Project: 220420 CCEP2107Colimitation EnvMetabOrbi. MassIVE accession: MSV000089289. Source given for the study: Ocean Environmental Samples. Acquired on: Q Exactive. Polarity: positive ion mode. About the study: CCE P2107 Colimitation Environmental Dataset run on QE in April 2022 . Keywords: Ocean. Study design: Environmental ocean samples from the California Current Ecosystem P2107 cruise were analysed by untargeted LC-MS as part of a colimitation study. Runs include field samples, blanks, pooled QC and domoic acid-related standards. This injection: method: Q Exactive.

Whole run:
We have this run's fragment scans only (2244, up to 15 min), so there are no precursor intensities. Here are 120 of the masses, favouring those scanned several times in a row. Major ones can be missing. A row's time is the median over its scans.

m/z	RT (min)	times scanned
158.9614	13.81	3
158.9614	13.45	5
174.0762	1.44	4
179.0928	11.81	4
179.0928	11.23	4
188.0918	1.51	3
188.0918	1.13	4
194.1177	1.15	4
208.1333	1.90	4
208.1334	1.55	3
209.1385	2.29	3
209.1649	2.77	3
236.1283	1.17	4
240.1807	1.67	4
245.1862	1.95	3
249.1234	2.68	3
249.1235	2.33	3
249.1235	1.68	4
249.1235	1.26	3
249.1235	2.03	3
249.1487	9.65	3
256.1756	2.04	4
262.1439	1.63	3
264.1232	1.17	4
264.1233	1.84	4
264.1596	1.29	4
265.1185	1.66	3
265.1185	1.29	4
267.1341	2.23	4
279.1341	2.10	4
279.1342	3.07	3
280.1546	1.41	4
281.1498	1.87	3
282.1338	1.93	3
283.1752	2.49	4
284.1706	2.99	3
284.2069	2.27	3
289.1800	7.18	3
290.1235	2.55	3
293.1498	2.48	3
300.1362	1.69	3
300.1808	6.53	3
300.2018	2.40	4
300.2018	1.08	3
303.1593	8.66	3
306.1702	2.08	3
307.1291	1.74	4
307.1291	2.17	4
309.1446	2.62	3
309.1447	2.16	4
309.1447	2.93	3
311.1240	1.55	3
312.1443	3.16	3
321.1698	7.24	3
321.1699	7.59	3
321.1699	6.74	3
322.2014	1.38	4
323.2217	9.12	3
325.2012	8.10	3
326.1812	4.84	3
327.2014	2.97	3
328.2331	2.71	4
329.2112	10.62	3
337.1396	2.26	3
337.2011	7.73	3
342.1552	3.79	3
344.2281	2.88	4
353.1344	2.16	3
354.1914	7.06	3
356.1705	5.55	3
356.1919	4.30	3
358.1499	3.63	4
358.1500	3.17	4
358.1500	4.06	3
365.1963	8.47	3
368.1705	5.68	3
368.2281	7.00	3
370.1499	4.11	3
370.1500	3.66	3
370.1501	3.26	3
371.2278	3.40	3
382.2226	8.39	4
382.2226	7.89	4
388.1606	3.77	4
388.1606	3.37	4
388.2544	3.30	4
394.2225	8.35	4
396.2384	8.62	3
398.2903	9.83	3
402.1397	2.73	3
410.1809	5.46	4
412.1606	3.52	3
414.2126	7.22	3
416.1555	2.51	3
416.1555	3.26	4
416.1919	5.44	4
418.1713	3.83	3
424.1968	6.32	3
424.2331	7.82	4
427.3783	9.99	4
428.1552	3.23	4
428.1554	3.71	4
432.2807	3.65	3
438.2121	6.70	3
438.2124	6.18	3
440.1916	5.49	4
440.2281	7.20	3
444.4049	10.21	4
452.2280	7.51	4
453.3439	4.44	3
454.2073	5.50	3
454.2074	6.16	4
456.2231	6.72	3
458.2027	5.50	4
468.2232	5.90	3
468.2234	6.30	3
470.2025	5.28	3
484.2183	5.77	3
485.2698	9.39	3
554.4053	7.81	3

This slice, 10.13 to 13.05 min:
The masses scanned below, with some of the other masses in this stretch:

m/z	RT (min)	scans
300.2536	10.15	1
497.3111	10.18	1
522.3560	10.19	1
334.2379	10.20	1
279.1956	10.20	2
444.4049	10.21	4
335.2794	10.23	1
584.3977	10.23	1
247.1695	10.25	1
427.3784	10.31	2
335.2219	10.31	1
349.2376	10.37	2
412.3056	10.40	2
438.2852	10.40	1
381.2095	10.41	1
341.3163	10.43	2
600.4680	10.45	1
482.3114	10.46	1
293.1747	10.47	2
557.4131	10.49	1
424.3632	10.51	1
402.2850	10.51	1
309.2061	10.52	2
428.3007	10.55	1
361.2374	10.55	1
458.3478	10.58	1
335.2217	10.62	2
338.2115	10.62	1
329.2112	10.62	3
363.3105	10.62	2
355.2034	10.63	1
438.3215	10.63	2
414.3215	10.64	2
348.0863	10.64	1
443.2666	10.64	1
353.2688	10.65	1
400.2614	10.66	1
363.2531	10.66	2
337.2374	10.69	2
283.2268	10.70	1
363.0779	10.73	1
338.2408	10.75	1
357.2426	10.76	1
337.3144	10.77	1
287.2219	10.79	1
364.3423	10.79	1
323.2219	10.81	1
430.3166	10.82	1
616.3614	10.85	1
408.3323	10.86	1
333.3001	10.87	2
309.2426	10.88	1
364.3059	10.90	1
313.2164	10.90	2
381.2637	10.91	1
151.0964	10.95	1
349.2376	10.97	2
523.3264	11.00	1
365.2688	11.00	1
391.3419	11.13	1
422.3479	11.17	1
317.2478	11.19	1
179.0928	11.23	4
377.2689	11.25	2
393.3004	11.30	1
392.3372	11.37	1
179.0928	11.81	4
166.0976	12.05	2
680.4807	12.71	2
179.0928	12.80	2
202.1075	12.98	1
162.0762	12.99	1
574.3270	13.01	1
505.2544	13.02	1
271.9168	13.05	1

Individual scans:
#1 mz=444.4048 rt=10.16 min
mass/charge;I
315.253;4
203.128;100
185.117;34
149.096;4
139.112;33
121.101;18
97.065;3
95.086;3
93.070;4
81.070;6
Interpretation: Fragment formulas: 203.128 C10H19O4+, 185.117 C10H17O3+. The ion is C26H54NO4+. Class: Fatty Acyls.

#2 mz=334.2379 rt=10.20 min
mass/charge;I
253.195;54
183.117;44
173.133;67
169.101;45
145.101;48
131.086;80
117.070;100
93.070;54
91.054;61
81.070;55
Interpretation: Assigned product ions: 173.133 C13H17+, 131.086 C10H11+, 117.070 C9H9+. The ion is C20H32NO3+.

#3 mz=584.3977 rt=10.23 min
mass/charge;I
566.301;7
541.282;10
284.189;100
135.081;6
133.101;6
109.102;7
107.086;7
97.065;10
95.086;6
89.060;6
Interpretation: Low-mass fragments fit 135.081 C9H11O+, 109.102 C8H13+, 107.086 C8H11+, 97.065 C6H9O+, 95.086 C7H11+.

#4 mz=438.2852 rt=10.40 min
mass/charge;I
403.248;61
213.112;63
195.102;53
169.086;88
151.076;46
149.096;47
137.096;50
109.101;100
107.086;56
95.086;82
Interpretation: Fragments: 213.112 C11H17O4+, 169.086 C9H13O3+, 109.101 C8H13+, 95.086 C7H11+. C24H40NO6+; most likely C24H36O6 as [M+NH4]+. No structure assigned.

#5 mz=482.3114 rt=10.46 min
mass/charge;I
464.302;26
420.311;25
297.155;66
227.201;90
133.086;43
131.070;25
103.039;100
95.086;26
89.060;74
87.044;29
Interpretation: Best ion formula, uncertain: C26H44NO7+.

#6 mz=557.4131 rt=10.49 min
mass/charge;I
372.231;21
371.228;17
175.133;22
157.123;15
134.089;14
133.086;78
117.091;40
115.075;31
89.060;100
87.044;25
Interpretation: Low-mass fragments fit 133.086 C6H13O3+, 117.091 C6H13O2+, 115.075 C6H11O2+, 89.060 C4H9O2+, 87.044 C4H7O2+. Possible markers: 133.086 (polyethylene glycol unit), 89.060 (polyethylene glycol unit).

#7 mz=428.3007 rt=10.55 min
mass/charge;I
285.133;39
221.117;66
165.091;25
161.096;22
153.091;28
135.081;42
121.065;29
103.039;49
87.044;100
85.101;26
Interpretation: Assigned ions: 221.117 C13H17O3+, 135.081 C9H11O+, 103.039 C4H7O3+, 87.044 C4H7O2+. The ion is C23H42NO6+.

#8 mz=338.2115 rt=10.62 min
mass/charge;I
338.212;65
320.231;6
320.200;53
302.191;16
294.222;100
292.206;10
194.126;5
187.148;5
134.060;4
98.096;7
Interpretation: Assigned ions: 320.200 C22H26NO+, 302.191 C22H24N+, 294.222 C21H28N+. The ion is C22H28NO2+.

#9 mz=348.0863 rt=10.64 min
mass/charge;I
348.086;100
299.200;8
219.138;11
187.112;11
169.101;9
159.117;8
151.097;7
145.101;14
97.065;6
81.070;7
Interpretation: Low-mass fragments fit 151.097 C6H15O4+, 145.101 C11H13+, 97.065 C6H9O+, 81.070 C6H9+.

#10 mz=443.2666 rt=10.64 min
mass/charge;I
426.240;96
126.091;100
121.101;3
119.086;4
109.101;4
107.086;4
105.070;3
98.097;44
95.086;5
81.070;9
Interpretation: Precursor loses NH3 to 426.240. Low-mass fragments fit 126.091 C7H12NO+, 98.097 C6H12N+, 81.070 C6H9+. Formula candidates: C27H36N2NaO2+, score 0.18.

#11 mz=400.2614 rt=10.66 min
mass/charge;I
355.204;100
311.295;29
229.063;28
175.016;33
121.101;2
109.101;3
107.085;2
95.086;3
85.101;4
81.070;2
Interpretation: Precursor loses C2H7N to 355.204. Formula candidates: C21H39NO4P+, score 0.68. Under C21H39NO4P+: fragments: 355.204 C19H32O4P+, 175.016 C6H8O4P+.

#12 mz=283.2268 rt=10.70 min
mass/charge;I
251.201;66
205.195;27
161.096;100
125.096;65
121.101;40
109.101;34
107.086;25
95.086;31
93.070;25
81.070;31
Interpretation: Precursor loses CH4O to 251.201. Peaks explained: 251.201 C16H27O2+, 125.096 C8H13O+. The ion is C17H31O3+.

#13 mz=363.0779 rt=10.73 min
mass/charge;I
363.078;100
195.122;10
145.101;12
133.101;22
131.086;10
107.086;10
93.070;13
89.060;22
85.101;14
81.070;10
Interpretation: Low-mass fragments fit 145.101 C11H13+, 133.101 C10H13+, 93.070 C7H9+, 89.060 C4H9O2+, 85.101 C6H13+. Possible markers: 89.060 (polyethylene glycol unit).

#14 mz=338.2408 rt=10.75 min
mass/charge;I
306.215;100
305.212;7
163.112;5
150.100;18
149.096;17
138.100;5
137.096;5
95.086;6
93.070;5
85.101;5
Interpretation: Precursor loses CH4O to 306.215. The ion is C20H33O4+. What was isolated is the M+1 isotope of that ion.

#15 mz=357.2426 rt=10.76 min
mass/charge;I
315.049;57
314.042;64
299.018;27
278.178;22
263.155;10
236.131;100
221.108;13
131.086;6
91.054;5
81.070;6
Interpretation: Best ion formula, uncertain: C23H33O3+. This scan alone may not settle the call. Much of the strong signal is not assigned to this ion.

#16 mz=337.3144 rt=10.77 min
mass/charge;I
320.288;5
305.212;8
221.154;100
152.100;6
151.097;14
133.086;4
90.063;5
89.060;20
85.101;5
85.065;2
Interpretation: Low-mass fragments fit 89.060 C4H9O2+, 85.101 C6H13+. Possible markers: 89.060 (polyethylene glycol unit).

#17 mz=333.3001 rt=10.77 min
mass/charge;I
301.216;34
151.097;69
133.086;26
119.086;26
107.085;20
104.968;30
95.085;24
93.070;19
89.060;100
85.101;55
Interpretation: [M+H]+ of C19H40O4; a weak lead is 2-[2-(2-tridecoxyethoxy)ethoxy]ethanol, CCCCCCCCCCCCCOCCOCCOCCO or something close to it. Class: Organooxygen compounds. This scan alone may not settle the call.
Structure candidates for C19H40O4 [M+H]+, most likely first: 2-[2-(2-tridecoxyethoxy)ethoxy]ethanol, CCCCCCCCCCCCCOCCOCCOCCO, p=16% | something else, p=84%

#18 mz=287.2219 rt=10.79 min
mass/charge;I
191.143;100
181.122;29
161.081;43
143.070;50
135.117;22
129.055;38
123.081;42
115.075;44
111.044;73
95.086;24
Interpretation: Fragment formulas: 191.143 C13H19O+, 111.044 C6H7O2+. C16H31O4+; most likely C16H30O4 as [M+H]+. No structure assigned.
Structure candidates for C16H30O4 [M+H]+, most likely first: 1-O-methyl 6-O-nonyl hexanedioate, CCCCCCCCCOC(=O)CCCCC(=O)OC, p=19% | 7-nonoxy-7-oxoheptanoic acid, CCCCCCCCCOC(=O)CCCCCC(=O)O, p=15% | 6-(8-methylnonoxy)-6-oxohexanoic acid, CC(C)CCCCCCCOC(=O)CCCCC(=O)O, p=6% | something else, p=60%

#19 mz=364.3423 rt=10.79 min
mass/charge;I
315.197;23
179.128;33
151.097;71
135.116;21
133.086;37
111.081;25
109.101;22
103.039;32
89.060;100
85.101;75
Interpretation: Assigned ions: 151.097 C6H15O4+, 85.101 C6H13+. C20H46NO4+; most likely C20H42O4 as [M+NH4]+. No structure assigned.
Structure candidates for C20H42O4 [M+NH4]+, most likely first: 2-[2-(2-tetradecoxyethoxy)ethoxy]ethanol, CCCCCCCCCCCCCCOCCOCCOCCO, p=45% | something else, p=55%

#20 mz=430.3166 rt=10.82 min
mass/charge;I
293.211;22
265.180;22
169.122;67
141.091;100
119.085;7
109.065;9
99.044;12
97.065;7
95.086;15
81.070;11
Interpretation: Best ion formula, uncertain: C23H44NO6+. Another ion of the same compound would help confirm this.

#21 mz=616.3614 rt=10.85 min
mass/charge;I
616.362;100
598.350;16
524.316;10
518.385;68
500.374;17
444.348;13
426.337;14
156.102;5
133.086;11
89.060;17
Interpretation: Precursor loses H2O to 598.350, H3PO4 to 518.385. Low-mass fragments fit 156.102 C8H14NO2+, 133.086 C6H13O3+, 89.060 C4H9O2+. Possible markers: 133.086 (polyethylene glycol unit), 89.060 (polyethylene glycol unit). Formula candidates: C33H55KNO7+, score 0.49.

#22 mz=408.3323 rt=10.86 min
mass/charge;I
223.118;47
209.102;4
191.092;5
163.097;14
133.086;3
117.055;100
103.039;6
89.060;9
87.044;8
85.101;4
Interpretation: Assigned ions: 223.118 C9H19O6+, 163.097 C7H15O4+, 117.055 C5H9O3+. [M+NH4]+ of C21H42O6; probably methyl 2-[2-[2-(2-dodecoxyethoxy)ethoxy]ethoxy]acetate, CCCCCCCCCCCCOCCOCCOCCOCC(=O)OC or a near isomer.

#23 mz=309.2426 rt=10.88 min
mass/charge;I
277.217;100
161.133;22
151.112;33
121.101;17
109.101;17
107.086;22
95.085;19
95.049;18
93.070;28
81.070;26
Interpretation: Precursor loses CH4O to 277.217. Assigned ions: 277.217 C18H29O2+, 151.112 C10H15O+, 93.070 C7H9+. Probably FA 18:3;O methyl ester, C19H32O3, as [M+H]+.

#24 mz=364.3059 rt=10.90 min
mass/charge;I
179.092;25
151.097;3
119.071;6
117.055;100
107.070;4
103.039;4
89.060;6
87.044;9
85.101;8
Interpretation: Assigned product ions: 179.092 C7H15O5+, 117.055 C5H9O3+. [M+NH4]+ of C19H38O5; a weak lead is methyl 2-[2-(2-dodecoxyethoxy)ethoxy]acetate, CCCCCCCCCCCCOCCOCCOCC(=O)OC or something close to it.

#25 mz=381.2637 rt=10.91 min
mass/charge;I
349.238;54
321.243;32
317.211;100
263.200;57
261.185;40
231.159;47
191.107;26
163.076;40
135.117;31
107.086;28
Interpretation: Precursor loses CH4O to 349.238, C2H4O2 to 321.243. Assigned product ions: 349.238 C21H33O4+, 317.211 C20H29O3+, 263.200 C17H27O2+. C22H37O5+; most likely C22H36O5 as [M+H]+. No structure assigned.

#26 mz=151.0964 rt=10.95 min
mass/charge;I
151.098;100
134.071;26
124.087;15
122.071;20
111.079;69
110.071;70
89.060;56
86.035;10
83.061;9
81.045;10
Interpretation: Assigned product ions: 134.071 C7H8N3+, 124.087 C6H10N3+, 122.071 C6H8N3+, 110.071 C5H8N3+. The ion is C7H11N4+.

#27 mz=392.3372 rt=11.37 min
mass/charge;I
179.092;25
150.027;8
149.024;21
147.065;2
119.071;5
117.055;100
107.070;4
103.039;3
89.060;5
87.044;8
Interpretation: Peaks explained: 179.092 C7H15O5+, 119.071 C5H11O3+, 117.055 C5H9O3+, 107.070 C4H11O3+, 87.044 C4H7O2+. C21H46NO5+; most likely C21H42O5 as [M+NH4]+. No structure assigned.
Structure candidates for C21H42O5 [M+NH4]+, most likely first: CCCCCCCCCCCCCCOCCOCCOCC(=O)OC (in silico), p=17% | something else, p=83%

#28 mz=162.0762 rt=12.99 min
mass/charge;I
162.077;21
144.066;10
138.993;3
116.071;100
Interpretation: Fragments: 144.066 C6H10NO3+, 116.071 C5H10NO2+. C6H12NO4+; most likely C6H11NO4 as [M+H]+. No structure assigned.

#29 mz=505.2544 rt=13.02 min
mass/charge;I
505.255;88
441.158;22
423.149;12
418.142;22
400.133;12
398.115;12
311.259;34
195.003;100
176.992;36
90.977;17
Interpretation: Fragment formulas: 195.003 C3H9NaO6P+, 176.992 C3H7NaO5P+. A weak lead: LPG 16:1, C22H43O9P, [M+Na]+.

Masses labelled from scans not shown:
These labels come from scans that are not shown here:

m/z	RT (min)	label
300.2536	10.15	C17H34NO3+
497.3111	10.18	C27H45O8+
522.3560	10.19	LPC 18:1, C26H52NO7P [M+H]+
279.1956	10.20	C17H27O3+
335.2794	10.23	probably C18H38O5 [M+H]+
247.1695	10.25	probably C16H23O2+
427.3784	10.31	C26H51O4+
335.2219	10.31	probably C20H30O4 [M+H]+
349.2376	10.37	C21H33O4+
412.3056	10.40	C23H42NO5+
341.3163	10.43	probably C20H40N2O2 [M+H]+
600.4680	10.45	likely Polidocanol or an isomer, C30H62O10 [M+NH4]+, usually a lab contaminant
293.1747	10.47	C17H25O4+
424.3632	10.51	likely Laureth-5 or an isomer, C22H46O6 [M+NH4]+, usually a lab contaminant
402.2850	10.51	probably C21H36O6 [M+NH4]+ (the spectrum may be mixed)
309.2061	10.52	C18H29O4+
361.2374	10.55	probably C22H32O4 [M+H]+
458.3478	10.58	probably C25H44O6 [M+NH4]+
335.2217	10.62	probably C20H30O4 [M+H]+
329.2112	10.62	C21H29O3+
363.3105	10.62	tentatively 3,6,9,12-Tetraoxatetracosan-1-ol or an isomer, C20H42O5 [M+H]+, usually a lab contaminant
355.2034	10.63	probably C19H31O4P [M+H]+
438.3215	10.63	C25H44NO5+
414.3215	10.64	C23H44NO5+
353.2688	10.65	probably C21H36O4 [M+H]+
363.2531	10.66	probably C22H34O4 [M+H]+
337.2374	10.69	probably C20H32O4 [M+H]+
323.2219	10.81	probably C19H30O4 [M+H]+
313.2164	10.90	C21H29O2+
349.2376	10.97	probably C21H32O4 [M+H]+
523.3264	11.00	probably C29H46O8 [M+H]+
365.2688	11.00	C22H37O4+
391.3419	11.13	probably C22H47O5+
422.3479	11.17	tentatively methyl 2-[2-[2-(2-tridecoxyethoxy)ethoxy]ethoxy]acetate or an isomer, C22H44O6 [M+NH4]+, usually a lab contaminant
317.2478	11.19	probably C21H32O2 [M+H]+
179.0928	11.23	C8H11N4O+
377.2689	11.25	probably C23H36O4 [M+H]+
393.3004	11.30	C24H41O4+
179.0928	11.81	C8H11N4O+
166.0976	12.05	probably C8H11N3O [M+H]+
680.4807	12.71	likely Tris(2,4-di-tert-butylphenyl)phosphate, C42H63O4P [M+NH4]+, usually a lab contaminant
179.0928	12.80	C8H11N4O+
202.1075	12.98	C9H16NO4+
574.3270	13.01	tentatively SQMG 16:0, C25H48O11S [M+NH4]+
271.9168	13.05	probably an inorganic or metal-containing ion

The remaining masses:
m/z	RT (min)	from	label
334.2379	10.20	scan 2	C20H32NO3+
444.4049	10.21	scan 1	C26H54NO4+
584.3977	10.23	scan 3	unknown
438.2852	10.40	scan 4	probably C24H36O6 [M+NH4]+
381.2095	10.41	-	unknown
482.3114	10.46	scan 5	tentatively C26H44NO7+
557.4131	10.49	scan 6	unknown
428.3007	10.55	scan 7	C23H42NO6+
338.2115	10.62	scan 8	C22H28NO2+
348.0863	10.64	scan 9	unknown
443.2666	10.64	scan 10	unknown
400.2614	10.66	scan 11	unknown
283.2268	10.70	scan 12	C17H31O3+
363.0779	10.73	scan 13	unknown
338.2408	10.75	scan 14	perhaps an isotope peak of C20H33O4+
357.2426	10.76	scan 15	tentatively C23H33O3+ (the spectrum may be mixed)
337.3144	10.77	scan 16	unknown
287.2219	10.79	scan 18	probably C16H30O4 [M+H]+
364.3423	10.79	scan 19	probably C20H42O4 [M+NH4]+
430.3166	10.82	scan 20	tentatively C23H44NO6+
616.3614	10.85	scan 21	unknown
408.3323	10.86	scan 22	likely methyl 2-[2-[2-(2-dodecoxyethoxy)ethoxy]ethoxy]acetate or an isomer, C21H42O6 [M+NH4]+, usually a lab contaminant
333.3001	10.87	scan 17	tentatively 2-[2-(2-tridecoxyethoxy)ethoxy]ethanol or an isomer, C19H40O4 [M+H]+, usually a lab contaminant
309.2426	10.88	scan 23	likely FA 18:3;O methyl ester, C19H32O3 [M+H]+
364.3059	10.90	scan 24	tentatively methyl 2-[2-(2-dodecoxyethoxy)ethoxy]acetate or an isomer, C19H38O5 [M+NH4]+, usually a lab contaminant
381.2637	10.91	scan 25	probably C22H36O5 [M+H]+
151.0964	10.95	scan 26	C7H11N4+
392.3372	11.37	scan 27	probably C21H42O5 [M+NH4]+
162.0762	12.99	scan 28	probably C6H11NO4 [M+H]+
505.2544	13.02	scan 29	tentatively LPG 16:1, C22H43O9P [M+Na]+